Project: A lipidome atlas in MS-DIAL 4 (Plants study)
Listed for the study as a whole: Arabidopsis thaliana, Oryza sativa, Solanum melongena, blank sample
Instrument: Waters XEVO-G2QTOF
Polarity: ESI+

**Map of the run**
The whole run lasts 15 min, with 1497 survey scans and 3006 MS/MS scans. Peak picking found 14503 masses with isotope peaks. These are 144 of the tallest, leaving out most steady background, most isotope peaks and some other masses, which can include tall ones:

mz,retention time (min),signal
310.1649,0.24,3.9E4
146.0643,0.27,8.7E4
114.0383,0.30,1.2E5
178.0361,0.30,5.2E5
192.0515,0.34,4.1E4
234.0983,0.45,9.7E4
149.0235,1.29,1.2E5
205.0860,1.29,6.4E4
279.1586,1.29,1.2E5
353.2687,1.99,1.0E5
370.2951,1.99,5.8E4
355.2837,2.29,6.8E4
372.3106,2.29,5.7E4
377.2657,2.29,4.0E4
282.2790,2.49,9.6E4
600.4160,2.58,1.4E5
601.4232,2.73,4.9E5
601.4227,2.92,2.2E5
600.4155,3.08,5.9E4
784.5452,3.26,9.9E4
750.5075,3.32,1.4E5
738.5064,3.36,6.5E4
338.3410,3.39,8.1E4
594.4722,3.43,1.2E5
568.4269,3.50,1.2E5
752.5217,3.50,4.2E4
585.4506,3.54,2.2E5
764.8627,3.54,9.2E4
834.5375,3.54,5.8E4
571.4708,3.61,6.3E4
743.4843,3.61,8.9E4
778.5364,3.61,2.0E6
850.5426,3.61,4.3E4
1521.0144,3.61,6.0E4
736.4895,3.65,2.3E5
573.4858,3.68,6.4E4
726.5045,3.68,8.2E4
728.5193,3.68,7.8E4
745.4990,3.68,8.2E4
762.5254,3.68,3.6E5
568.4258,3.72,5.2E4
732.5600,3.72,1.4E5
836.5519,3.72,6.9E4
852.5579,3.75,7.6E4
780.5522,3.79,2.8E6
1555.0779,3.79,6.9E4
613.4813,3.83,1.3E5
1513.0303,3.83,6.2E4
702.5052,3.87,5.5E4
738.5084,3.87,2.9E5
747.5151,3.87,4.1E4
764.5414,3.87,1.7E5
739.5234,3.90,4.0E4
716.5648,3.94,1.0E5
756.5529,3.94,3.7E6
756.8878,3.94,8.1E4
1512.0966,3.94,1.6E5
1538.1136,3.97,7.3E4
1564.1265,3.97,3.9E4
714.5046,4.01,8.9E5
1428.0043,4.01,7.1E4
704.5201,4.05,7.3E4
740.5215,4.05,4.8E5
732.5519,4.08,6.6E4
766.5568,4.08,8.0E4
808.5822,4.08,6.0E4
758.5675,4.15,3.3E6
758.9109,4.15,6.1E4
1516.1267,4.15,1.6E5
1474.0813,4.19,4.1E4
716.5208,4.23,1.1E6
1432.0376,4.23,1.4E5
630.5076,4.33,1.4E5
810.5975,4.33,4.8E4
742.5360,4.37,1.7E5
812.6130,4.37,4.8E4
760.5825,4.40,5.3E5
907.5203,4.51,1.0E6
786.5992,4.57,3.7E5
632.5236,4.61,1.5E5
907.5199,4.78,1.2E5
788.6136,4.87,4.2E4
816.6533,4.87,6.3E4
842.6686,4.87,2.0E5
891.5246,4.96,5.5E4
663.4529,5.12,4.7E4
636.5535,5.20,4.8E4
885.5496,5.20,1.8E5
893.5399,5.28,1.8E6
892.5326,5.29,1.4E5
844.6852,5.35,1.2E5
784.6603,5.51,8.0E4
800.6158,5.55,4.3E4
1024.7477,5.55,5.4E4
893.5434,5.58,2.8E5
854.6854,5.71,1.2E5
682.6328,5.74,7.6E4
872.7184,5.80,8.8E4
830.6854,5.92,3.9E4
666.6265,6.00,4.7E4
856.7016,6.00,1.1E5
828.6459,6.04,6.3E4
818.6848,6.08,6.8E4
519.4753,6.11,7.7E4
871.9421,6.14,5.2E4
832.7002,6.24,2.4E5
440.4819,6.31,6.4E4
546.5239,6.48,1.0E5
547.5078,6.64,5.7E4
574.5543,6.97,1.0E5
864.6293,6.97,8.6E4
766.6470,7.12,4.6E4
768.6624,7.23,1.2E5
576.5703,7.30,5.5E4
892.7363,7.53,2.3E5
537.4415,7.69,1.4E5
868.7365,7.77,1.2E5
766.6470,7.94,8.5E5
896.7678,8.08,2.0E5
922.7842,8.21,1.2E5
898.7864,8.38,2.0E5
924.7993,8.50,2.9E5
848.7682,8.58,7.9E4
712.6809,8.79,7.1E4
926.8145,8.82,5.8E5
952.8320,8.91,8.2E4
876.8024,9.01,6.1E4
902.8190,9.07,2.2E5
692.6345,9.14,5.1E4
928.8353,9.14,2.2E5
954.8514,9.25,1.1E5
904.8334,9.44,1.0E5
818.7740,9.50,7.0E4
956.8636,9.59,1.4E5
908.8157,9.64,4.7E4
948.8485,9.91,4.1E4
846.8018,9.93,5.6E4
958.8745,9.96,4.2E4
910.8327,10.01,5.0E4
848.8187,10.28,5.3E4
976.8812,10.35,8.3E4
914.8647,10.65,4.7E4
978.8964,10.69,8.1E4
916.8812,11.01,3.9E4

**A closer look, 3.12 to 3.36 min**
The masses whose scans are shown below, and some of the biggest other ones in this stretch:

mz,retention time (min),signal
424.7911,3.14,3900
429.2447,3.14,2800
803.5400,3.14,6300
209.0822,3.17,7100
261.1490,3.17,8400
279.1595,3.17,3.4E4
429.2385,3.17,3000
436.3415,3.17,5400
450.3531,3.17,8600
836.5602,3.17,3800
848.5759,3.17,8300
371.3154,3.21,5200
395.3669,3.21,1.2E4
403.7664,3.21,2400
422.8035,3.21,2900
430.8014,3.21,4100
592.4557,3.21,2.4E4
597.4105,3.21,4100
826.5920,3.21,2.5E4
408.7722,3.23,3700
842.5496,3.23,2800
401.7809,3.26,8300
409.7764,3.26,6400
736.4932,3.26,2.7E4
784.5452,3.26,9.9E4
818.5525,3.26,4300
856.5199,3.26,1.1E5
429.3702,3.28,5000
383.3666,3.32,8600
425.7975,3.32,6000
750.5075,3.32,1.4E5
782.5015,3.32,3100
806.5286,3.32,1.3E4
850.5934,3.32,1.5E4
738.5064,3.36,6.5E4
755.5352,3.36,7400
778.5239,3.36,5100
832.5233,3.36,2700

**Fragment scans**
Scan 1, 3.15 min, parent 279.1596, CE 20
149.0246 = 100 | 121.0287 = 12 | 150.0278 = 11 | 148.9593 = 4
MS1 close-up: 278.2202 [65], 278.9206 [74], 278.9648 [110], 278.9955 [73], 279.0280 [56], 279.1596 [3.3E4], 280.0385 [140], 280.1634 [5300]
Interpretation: Composition C16H23O4+; not identified further. A better scan would help confirm this.

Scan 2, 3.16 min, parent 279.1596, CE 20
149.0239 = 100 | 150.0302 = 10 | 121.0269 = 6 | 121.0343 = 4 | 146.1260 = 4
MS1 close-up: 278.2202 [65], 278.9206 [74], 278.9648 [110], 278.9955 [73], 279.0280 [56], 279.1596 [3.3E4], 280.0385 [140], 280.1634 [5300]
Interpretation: C16H23O4+; most likely C16H22O4 as [M+H]+. No structure assigned.
Peaks: 149.0239 = C8H5O3+

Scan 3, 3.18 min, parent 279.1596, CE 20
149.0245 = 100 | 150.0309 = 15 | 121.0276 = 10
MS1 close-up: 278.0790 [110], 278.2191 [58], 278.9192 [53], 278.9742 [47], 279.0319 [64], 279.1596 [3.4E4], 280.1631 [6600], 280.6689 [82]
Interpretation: C16H23O4+; most likely C16H22O4 as [M+H]+. No structure assigned.
Peaks: 149.0245 = C8H5O3+ | 121.0276 = C7H5O2+

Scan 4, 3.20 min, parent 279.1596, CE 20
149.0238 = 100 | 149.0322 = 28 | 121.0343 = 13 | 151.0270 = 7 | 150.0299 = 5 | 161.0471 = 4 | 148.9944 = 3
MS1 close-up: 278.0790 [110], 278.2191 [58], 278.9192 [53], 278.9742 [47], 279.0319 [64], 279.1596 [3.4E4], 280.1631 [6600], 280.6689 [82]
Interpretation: Composition C16H23O4+; not identified further. A better scan would help confirm this.
Peaks: 149.0238 = C8H5O3+

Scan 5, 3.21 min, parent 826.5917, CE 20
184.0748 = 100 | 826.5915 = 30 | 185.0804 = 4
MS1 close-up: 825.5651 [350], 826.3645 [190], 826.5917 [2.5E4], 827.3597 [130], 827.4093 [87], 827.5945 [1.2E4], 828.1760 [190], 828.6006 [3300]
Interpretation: Likely the lipid PC 38:4;O (C46H84NO9P, [M+H]+).
Peaks: 826.5915 = C46H85NO9P+ precursor | 184.0748 = C12H10NO+

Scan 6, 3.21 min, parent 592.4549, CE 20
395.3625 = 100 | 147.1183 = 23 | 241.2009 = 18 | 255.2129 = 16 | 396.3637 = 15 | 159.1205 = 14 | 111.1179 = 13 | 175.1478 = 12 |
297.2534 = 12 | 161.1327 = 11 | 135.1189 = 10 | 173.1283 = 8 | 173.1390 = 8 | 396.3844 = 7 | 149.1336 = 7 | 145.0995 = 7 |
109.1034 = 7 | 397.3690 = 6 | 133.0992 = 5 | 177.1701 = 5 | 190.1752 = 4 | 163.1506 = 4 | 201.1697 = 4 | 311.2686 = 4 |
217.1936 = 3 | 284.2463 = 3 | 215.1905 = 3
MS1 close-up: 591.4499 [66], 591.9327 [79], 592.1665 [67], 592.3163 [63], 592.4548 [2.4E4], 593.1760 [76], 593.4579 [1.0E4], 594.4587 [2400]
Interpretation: Composition C35H62NO6+; not identified further. A better scan would help confirm this.

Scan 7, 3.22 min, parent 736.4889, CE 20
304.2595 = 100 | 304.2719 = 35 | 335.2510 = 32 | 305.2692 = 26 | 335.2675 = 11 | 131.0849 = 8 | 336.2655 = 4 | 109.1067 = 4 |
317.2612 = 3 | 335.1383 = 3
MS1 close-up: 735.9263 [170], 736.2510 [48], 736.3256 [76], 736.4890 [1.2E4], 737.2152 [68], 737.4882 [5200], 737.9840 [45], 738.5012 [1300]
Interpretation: Tentatively LNAPE 36:6|LNAPE 18:3/N-18:3, CCC=CCC=CCC=CCCCCCCCC(=O)NCCOP(=O)(O)OCC(O)COC(=O)CCCCCCCC=CCC=CCC=CCC or a related isomer (C41H70NO8P, [M+H]+).
Peaks: 305.2692 = C17H37O4+ | 131.0849 = C10H11+

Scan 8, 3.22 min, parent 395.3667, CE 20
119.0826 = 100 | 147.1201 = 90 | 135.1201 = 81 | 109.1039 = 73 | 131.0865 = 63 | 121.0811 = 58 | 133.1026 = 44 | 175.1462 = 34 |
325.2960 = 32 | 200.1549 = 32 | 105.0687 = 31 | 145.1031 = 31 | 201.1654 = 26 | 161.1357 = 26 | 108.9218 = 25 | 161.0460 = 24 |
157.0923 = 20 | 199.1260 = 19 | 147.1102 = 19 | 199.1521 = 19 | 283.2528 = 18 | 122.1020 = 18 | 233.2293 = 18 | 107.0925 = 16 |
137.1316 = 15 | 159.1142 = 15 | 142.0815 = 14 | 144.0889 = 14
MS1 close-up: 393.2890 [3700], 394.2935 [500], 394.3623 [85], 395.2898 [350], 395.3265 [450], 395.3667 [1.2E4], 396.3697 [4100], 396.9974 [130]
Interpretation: Tentative composition C29H47+. This spectrum alone may not be enough to confirm it. Some main peaks are unassigned, so the spectrum may be mixed.

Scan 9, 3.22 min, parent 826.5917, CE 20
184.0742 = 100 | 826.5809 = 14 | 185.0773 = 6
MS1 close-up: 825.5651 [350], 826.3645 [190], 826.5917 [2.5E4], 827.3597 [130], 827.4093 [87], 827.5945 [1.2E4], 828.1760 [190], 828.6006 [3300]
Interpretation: C46H85NO9P+; most likely C46H84NO9P as [M+H]+. No structure assigned.

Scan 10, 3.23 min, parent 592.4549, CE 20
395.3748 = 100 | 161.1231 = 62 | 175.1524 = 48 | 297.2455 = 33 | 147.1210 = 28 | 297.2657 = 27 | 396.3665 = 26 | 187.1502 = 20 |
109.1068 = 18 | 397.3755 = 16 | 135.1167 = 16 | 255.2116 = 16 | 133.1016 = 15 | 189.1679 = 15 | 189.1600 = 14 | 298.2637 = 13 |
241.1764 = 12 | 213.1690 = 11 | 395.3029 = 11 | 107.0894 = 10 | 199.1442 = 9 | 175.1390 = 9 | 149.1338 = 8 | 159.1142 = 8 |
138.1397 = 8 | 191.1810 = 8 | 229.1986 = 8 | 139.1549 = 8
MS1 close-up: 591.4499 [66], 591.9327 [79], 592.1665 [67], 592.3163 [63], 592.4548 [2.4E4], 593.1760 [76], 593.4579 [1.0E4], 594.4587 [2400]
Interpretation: Tentative composition C35H62NO6+. A better scan would help confirm this.

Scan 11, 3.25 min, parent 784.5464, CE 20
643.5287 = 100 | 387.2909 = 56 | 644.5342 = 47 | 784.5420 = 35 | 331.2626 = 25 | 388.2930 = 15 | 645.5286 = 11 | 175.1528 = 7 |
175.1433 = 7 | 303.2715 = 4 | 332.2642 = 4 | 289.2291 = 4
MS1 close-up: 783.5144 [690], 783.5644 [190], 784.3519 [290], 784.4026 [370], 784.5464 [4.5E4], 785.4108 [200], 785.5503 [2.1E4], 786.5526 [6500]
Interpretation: C43H79NO9P+; most likely C43H78NO9P as [M+H]+. No structure assigned.
Peaks: 784.5420 = C43H79NO9P+ precursor | 643.5287 = C41H71O5+ | 387.2909 = C25H39O3+ | 331.2626 = C22H35O2+

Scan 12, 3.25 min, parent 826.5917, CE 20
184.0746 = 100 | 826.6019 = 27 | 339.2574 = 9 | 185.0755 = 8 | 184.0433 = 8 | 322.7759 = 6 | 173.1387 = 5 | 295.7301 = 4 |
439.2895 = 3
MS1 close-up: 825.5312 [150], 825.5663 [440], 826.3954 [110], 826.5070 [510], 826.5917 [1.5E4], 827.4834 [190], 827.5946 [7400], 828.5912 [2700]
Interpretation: C46H85NO9P+; most likely C46H84NO9P as [M+H]+. No structure assigned.

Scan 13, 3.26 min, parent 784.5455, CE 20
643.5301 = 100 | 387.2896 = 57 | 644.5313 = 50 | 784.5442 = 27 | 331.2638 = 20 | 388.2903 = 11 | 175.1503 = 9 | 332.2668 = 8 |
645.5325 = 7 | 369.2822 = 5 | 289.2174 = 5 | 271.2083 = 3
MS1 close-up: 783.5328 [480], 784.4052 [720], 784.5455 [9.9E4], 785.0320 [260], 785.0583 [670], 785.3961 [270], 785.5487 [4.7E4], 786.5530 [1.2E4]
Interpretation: Tentative composition C43H79NO9P+.
Peaks: 784.5442 = C43H79NO9P+ precursor | 643.5301 = C41H71O5+ | 387.2896 = C25H39O3+ | 331.2638 = C22H35O2+ | 289.2174 = C19H29O2+

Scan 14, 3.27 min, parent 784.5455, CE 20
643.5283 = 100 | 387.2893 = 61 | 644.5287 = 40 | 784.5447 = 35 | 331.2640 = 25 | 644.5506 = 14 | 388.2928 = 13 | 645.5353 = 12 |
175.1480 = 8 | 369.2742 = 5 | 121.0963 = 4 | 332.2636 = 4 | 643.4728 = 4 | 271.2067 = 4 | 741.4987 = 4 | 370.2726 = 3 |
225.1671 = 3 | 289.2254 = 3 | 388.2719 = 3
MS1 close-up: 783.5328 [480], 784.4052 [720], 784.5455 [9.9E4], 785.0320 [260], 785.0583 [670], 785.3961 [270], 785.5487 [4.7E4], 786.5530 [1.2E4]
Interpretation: C43H79NO9P+; most likely C43H78NO9P as [M+H]+. No structure assigned.
Peaks: 784.5447 = C43H79NO9P+ precursor | 643.5283 = C41H71O5+ | 387.2893 = C25H39O3+ | 369.2742 = C18H42O5P+ | 331.2640 = C22H35O2+ | 175.1480 = C13H19+

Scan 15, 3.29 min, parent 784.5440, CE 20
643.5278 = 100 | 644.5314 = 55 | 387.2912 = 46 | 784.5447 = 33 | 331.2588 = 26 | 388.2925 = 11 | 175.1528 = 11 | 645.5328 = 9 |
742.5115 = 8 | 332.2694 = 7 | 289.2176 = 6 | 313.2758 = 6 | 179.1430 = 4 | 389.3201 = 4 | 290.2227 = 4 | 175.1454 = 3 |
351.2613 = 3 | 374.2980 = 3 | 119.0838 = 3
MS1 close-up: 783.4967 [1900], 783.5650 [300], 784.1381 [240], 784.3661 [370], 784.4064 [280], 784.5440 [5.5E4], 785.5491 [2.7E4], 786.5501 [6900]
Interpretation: C43H79NO9P+; most likely C43H78NO9P as [M+H]+. No structure assigned.
Peaks: 784.5447 = C43H79NO9P+ precursor | 643.5278 = C41H71O5+ | 289.2176 = C19H29O2+ | 179.1430 = C12H19O+

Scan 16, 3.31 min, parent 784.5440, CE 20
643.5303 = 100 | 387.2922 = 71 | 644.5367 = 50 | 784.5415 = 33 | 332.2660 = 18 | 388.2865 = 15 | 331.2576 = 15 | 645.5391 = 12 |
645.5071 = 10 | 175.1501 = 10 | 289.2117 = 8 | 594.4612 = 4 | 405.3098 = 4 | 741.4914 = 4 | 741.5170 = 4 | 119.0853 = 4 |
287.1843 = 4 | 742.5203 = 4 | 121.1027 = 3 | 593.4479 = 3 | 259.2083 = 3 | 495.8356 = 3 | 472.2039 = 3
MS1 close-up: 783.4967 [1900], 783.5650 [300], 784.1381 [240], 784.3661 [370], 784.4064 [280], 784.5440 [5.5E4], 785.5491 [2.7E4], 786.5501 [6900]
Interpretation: C43H79NO9P+; most likely C43H78NO9P as [M+H]+. No structure assigned.
Peaks: 784.5415 = C43H79NO9P+ precursor | 645.5071 = C40H69O6+ | 644.5367 = C37H75NO5P+ | 643.5303 = C41H71O5+ | 405.3098 = C22H46O4P+ | 388.2865 = C24H38NO3+

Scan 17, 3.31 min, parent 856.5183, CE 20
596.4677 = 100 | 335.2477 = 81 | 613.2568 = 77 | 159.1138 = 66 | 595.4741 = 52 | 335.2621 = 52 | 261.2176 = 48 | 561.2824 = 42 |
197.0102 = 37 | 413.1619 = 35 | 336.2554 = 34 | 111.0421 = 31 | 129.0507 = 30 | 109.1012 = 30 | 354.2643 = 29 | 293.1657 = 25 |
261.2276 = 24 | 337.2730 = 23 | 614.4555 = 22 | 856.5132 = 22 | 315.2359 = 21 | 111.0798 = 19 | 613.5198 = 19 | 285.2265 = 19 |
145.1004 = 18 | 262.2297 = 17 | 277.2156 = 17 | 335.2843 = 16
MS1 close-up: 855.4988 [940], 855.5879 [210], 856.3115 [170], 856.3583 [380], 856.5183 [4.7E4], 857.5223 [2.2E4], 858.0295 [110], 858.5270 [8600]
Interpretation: Level 4: C45H78NO12S+.
Peaks: 856.5132 = C45H78NO12S+ precursor | 354.2643 = C20H36NO4+ | 337.2730 = C21H37O3+ | 335.2621 = C18H39O3S+ | 315.2359 = C18H35O2S+ | 285.2265 = C17H33OS+ | 277.2156 = C18H29O2+ | 197.0102 = C5H9O6S+ | 145.1004 = C11H13+ | 111.0798 = C7H11O+ | 109.1012 = C8H13+

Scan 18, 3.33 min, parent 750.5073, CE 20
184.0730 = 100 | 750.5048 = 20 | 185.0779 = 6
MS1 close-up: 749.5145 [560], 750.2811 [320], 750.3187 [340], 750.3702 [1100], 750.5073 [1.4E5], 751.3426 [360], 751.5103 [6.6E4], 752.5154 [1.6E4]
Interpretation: C42H73NO8P+; most likely C42H72NO8P as [M+H]+. No structure assigned.
Peaks: 750.5048 = C42H73NO8P+ precursor | 184.0730 = C5H15NO4P+

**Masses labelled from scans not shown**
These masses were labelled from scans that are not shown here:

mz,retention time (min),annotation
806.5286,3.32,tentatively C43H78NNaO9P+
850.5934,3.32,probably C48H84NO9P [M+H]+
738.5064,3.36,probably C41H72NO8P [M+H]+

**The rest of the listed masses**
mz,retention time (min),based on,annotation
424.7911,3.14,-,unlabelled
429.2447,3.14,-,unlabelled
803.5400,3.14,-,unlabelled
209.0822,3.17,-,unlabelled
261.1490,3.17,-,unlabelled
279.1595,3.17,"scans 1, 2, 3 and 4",probably C16H22O4 [M+H]+
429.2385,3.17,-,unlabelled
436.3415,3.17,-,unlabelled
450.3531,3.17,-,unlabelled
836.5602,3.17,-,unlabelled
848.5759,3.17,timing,probably [M+Na]+ of the molecule that gives 826.5920 (likely PC 38:4;O)
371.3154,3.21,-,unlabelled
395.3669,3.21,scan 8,tentatively C29H47+ (the spectrum may be mixed)
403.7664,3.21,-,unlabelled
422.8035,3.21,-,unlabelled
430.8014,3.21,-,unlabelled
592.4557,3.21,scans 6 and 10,probably C35H62NO6+
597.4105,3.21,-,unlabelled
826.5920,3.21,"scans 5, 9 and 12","likely PC 38:4;O, C46H84NO9P [M+H]+"
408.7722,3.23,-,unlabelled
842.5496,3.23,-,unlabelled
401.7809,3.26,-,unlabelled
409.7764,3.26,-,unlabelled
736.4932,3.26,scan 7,"tentatively LNAPE 36:6|LNAPE 18:3/N-18:3 or an isomer, C41H70NO8P [M+H]+"
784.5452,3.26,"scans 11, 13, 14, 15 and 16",probably C43H78NO9P [M+H]+
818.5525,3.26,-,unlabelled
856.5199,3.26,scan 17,C45H78NO12S+
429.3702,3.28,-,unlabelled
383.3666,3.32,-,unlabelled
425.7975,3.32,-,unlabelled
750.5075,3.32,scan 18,probably C42H72NO8P [M+H]+
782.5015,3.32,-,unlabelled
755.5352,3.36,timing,probably [M+NH4]+ of the molecule that gives 738.5064 (C41H72NO8P)
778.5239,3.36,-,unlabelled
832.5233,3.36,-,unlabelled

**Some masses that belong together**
- At 3.21 min, 2 masses probably come from one molecule, likely PC 38:4;O (C46H84NO9P): 826.5920 [M+H]+ and 848.5759 [M+Na]+.
- At 3.36 min, 2 masses probably come from one molecule, C41H72NO8P: 738.5064 [M+H]+ and 755.5352 [M+NH4]+.